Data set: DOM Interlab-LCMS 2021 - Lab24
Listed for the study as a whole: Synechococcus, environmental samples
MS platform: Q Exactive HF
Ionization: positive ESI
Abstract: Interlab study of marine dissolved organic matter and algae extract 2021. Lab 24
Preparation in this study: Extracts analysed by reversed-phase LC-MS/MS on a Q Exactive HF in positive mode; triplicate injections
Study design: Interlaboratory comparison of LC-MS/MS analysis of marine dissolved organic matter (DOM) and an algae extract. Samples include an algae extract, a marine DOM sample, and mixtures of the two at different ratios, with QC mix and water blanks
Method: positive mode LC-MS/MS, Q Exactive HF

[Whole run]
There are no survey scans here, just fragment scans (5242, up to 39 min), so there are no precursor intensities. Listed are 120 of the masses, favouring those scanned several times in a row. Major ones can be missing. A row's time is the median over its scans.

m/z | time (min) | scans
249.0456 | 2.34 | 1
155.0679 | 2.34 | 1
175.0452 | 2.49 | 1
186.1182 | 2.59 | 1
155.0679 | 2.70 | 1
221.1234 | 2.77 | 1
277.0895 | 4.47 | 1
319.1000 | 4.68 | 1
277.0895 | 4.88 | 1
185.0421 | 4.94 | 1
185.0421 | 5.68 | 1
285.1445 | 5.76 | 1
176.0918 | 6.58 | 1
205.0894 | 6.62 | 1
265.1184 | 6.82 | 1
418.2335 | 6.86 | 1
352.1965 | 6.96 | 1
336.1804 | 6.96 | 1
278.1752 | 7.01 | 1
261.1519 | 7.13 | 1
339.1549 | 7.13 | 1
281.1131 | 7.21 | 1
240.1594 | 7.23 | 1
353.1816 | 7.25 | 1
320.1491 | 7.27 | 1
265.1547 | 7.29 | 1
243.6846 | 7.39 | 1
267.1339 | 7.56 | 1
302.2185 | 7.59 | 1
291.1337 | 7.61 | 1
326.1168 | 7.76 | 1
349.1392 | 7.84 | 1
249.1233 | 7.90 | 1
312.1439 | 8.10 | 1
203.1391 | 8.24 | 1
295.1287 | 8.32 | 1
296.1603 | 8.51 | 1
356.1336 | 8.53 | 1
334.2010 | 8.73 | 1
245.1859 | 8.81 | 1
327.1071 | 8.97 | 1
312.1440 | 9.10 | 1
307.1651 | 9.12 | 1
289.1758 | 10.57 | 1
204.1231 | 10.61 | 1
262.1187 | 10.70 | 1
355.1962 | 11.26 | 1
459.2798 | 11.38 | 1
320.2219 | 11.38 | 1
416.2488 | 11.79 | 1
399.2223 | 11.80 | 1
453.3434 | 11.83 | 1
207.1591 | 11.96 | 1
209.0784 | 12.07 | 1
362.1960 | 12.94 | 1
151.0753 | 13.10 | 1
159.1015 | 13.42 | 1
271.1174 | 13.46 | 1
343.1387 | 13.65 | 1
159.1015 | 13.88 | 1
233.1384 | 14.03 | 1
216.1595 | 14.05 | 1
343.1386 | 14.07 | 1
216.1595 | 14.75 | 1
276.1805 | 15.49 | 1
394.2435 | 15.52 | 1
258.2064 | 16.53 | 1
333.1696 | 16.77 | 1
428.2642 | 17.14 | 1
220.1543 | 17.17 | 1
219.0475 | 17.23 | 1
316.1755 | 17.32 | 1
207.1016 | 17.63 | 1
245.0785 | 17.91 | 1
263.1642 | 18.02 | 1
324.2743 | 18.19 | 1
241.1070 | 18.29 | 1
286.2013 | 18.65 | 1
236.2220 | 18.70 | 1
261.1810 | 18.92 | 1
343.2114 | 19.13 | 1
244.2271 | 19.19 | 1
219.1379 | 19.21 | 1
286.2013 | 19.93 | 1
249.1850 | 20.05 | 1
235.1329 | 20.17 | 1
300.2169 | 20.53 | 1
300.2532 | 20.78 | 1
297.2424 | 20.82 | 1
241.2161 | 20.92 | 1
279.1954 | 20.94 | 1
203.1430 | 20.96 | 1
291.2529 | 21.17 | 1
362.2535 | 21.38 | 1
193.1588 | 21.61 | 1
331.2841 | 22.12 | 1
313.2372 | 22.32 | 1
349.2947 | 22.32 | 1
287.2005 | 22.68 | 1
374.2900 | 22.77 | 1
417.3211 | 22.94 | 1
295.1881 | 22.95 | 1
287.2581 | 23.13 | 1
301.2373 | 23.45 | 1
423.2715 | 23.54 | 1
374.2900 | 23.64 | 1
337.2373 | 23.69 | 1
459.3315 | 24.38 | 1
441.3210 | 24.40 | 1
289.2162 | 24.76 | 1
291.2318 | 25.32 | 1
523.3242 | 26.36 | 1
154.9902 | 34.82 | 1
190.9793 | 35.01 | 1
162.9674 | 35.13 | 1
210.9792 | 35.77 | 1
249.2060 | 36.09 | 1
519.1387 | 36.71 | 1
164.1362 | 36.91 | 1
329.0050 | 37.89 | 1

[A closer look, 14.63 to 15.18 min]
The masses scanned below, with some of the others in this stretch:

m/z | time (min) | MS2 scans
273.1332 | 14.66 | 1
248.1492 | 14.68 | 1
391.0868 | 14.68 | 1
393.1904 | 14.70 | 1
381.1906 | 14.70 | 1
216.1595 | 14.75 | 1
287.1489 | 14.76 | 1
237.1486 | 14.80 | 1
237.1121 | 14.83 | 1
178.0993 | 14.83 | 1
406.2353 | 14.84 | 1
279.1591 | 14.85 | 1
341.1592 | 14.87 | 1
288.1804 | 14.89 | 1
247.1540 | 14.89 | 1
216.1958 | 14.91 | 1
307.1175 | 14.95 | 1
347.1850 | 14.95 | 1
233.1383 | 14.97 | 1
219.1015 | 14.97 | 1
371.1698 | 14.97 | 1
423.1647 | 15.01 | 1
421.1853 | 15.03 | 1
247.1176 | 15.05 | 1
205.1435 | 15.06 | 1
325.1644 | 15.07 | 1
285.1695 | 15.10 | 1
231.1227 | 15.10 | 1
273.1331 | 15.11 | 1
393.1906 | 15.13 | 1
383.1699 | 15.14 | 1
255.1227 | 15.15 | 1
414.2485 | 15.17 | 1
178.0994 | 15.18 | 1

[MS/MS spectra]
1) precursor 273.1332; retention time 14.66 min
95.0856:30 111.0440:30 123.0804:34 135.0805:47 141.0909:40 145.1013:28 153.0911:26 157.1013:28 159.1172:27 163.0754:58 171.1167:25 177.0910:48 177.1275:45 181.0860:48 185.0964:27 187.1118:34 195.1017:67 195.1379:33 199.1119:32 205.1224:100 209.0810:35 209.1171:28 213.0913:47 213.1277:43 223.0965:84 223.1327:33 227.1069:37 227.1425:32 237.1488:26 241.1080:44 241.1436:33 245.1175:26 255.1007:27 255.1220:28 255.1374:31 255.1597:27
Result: Neutral losses: H2O to 255.1220, CH4O to 241.1080, CH2O2 + H2O to 209.1171, C5H8O4 to 141.0909. Fragment formulas: 223.0965 C12H15O4+, 195.1017 C11H15O3+, 163.0754 C10H11O2+. Likely formula C13H20O6 ([M+H]+, ion C13H21O6+). (p = 0.86)

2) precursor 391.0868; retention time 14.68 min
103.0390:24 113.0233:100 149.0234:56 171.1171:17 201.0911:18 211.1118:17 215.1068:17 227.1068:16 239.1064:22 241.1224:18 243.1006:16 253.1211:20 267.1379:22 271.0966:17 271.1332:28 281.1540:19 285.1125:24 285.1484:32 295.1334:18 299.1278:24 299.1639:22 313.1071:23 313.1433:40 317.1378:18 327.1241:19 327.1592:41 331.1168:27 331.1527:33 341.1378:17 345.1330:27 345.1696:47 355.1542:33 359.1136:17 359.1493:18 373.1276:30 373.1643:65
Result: Low-mass fragments fit 171.1171 C13H15+, 113.0233 C5H5O3+, 103.0390 C4H7O3+. No confident formula. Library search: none.

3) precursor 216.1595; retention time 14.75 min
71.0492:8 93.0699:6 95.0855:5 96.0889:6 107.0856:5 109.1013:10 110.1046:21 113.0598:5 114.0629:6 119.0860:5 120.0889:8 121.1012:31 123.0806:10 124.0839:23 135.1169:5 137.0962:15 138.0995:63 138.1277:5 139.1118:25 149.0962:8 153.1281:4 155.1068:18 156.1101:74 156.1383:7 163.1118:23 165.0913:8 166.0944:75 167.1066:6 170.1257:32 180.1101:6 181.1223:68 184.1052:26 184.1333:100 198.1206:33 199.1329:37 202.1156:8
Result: Neutral losses: NH3 to 199.1329, CH4O to 184.1333, H2O + NH3 to 181.1223. The ion is C11H22NO3+. Some main peaks are unassigned, so the spectrum may be mixed.

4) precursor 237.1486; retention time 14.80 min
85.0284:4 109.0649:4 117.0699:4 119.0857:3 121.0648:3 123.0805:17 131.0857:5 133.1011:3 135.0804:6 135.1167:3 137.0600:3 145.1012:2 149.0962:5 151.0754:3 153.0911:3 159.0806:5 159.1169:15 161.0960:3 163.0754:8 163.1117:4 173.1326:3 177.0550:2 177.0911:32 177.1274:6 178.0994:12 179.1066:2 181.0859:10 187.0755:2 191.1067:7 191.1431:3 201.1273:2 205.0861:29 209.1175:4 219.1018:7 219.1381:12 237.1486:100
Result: Neutral losses: H2O to 219.1381, C2H6O to 191.1067, C4H8 to 181.0859, C2H4O2 to 177.1274. Peaks explained: 219.1381 C14H19O2+, 181.0859 C10H13O3+, 177.0911 C11H13O2+, 163.0754 C10H11O2+, 159.1169 C12H15+, 123.0805 C8H11O+. Likely formula C14H20O3 ([M+H]+, ion C14H21O3+). (p = 0.83)

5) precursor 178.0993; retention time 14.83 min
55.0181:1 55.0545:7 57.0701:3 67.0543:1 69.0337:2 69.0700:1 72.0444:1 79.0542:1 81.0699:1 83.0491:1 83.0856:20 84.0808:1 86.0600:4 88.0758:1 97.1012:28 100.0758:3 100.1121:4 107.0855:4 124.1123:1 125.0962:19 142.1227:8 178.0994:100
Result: Neutral losses: HCl to 142.1227. Peaks explained: 142.1227 C8H16NO+, 100.1121 C6H14N+, 97.1012 C7H13+, 86.0600 C4H8NO+, 83.0856 C6H11+, 55.0545 C4H7+. Tentatively 8-chlorooctanamide, NC(=O)CCCCCCCCl (C8H16ClNO, [M+H]+). (p = 0.63).
Structure candidates for C8H16ClNO [M+H]+, most likely first:
  0.63 8-chlorooctanamide, NC(=O)CCCCCCCCl
  0.37 not listed

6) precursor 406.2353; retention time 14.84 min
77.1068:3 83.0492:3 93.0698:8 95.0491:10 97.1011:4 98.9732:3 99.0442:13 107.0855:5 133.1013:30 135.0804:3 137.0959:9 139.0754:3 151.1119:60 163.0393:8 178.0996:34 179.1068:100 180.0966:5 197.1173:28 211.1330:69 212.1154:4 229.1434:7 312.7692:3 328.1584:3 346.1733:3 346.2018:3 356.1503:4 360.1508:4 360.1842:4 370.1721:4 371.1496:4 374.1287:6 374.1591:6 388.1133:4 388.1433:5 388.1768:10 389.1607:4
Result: Low-mass fragments fit 151.1119 C10H15O+, 137.0959 C9H13O+, 133.1013 C10H13+, 99.0442 C5H7O2+, 95.0491 C6H7O+. Ranked ion formulas (unconfirmed): C19H37NO6P+ 0.22. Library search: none.

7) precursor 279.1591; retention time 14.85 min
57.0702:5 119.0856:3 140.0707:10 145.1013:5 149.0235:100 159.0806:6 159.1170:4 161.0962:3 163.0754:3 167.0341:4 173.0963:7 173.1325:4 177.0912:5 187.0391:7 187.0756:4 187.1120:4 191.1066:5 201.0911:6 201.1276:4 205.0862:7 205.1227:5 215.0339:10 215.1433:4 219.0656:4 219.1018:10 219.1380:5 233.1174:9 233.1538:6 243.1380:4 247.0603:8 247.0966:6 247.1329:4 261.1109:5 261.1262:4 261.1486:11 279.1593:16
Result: Neutral losses: H2O to 261.1486. Peaks explained: 261.1486 C16H21O3+, 149.0235 C8H5O3+. [M+H]+ of C16H22O4; a weak lead is Dibutyl phthalate, CCCCOC(=O)c1ccccc1C(=O)OCCCC or something close to it. (p = 0.52) Likely class: Benzene and substituted derivatives.

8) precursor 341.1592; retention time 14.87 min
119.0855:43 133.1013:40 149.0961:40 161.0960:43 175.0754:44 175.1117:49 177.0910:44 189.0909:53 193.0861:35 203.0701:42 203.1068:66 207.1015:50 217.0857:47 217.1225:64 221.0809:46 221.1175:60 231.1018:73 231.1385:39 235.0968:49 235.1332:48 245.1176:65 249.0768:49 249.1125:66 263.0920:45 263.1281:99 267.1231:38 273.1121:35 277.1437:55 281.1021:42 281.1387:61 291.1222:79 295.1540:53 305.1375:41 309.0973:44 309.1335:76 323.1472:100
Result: Neutral losses: CH4O to 309.1335, CH2O2 to 295.1540, C2H4O2 to 281.1387, CH2O2 + H2O to 277.1437. Likely formula C17H24O7 ([M+H]+, ion C17H25O7+). (p = 0.94)

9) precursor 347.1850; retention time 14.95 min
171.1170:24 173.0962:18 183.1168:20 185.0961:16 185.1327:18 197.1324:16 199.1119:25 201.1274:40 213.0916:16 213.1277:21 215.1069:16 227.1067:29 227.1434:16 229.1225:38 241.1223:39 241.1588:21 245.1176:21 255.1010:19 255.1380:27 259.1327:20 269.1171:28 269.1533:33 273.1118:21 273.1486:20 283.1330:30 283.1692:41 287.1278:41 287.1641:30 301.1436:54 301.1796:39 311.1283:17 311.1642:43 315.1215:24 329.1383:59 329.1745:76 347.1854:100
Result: Neutral losses: H2O to 329.1745, 2 H2O to 311.1642, C2H6O to 301.1436, CH2O2 + H2O to 283.1692. Fragment formulas: 329.1745 C20H25O4+, 311.1642 C20H23O3+, 301.1436 C18H21O4+. Likely formula C20H26O5 ([M+H]+, ion C20H27O5+). (p = 0.72)

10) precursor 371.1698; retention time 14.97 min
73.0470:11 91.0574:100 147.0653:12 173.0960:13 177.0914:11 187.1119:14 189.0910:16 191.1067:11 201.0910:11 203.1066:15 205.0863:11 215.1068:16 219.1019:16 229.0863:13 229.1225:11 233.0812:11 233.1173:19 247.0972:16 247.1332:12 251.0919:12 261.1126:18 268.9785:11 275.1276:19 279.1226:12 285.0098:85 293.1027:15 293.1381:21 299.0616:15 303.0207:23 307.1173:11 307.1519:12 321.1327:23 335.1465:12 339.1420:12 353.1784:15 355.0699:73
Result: Reads as siloxane background ion. (p = 0.95)

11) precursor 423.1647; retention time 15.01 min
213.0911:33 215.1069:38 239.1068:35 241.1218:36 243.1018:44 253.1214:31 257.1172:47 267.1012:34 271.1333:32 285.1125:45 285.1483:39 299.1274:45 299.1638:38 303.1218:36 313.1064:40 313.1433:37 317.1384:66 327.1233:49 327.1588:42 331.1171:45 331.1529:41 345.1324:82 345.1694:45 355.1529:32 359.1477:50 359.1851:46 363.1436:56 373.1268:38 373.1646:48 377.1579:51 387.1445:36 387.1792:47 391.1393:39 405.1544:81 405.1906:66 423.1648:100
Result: Neutral losses: H2O to 405.1544, CH4O to 391.1393, C2H4O2 to 363.1436, C6H12O6 to 243.1018. Fragments: 405.1544 C21H25O8+, 363.1436 C19H23O7+, 317.1384 C18H21O5+. Likely formula C21H26O9 ([M+H]+, ion C21H27O9+). (p = 0.87)

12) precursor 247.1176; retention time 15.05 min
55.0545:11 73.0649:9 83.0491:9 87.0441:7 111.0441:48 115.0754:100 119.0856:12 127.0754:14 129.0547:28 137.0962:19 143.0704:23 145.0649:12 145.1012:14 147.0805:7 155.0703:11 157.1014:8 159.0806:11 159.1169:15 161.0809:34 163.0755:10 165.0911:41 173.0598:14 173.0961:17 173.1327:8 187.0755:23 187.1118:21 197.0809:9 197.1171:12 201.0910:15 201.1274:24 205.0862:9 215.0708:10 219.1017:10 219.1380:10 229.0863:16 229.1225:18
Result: Neutral losses: C5H8O4 to 115.0754. Assigned product ions: 165.0911 C10H13O2+, 161.0809 C7H13O4+, 143.0704 C7H11O3+, 129.0547 C6H9O3+, 115.0754 C6H11O2+, 111.0441 C6H7O2+. Likely formula C11H18O6 ([M+H]+, ion C11H19O6+). (p = 0.87)

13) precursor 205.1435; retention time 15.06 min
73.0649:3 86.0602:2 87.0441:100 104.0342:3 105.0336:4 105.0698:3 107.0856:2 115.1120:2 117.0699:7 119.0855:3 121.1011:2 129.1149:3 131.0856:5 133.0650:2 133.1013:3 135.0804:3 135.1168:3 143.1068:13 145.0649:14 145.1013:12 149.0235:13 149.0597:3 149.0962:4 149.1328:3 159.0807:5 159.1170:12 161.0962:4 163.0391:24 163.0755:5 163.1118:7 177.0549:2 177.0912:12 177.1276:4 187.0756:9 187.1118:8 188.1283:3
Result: Peaks explained: 143.1068 C8H15O2+, 117.0699 C9H9+, 87.0441 C4H7O2+. Likely formula C10H20O4 ([M+H]+, ion C10H21O4+). (p = 0.79)

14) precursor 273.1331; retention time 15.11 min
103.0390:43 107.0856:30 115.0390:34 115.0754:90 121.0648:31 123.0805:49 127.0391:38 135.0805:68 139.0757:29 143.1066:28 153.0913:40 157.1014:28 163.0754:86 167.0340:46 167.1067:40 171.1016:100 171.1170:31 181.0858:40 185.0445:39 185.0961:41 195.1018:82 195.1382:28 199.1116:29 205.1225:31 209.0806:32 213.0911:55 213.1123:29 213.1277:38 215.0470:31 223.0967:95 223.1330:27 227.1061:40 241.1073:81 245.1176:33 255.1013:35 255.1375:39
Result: Neutral losses: CH4O to 241.1073, C2H4O2 to 213.1123. Fragment formulas: 223.0967 C12H15O4+, 171.1016 C9H15O3+, 115.0754 C6H11O2+. Likely formula C13H20O6 ([M+H]+, ion C13H21O6+). (p = 0.86)

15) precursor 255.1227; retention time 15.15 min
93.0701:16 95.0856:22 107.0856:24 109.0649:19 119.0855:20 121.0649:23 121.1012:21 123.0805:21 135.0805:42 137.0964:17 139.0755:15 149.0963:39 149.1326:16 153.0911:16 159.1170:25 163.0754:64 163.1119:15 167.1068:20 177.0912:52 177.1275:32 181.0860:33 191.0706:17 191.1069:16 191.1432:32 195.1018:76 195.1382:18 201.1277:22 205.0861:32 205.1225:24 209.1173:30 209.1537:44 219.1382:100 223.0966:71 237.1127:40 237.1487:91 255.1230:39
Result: Neutral losses: H2O to 237.1127, CH4O to 223.0966, CH2O2 to 209.1173, C2H4O2 to 195.1018. Peaks explained: 223.0966 C12H15O4+, 195.1018 C11H15O3+. Likely formula C13H18O5 ([M+H]+, ion C13H19O5+). (p = 0.86)

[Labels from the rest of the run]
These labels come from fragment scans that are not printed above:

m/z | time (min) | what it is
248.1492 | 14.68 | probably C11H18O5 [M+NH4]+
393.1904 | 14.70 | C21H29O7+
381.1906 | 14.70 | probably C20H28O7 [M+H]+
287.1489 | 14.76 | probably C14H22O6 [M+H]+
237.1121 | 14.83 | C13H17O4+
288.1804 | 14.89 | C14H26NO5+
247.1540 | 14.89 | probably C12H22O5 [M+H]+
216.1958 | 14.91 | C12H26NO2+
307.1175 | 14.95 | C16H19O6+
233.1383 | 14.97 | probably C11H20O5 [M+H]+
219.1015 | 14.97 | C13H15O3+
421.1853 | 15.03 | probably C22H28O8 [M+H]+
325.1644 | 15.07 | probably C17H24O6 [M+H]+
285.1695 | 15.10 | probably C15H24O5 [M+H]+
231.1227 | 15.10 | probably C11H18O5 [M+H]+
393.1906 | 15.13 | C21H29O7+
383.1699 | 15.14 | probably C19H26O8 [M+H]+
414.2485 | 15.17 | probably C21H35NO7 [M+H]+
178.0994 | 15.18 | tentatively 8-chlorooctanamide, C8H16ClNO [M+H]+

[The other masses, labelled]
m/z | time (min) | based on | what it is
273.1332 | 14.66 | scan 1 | probably C13H20O6 [M+H]+
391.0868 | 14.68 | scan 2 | unassigned
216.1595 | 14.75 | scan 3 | probably C11H22NO3+ (the spectrum may be mixed)
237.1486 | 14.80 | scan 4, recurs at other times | probably C14H20O3 [M+H]+ (perhaps background, or a peak's tail)
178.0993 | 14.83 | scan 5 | tentatively 8-chlorooctanamide, C8H16ClNO [M+H]+
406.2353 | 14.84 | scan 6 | unassigned
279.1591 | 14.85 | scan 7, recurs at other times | tentatively Dibutyl phthalate or an isomer, C16H22O4 [M+H]+, usually a lab contaminant (perhaps background, or a peak's tail)
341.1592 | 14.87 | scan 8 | probably C17H24O7 [M+H]+
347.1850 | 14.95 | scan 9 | probably C20H26O5 [M+H]+
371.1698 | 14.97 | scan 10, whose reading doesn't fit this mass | unassigned
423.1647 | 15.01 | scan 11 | probably C21H26O9 [M+H]+
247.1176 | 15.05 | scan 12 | probably C11H18O6 [M+H]+
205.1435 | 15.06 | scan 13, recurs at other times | probably C10H20O4 [M+H]+ (perhaps background, or a peak's tail)
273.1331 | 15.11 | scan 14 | probably C13H20O6 [M+H]+
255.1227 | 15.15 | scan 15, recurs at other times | probably C13H18O5 [M+H]+ (perhaps background, or a peak's tail)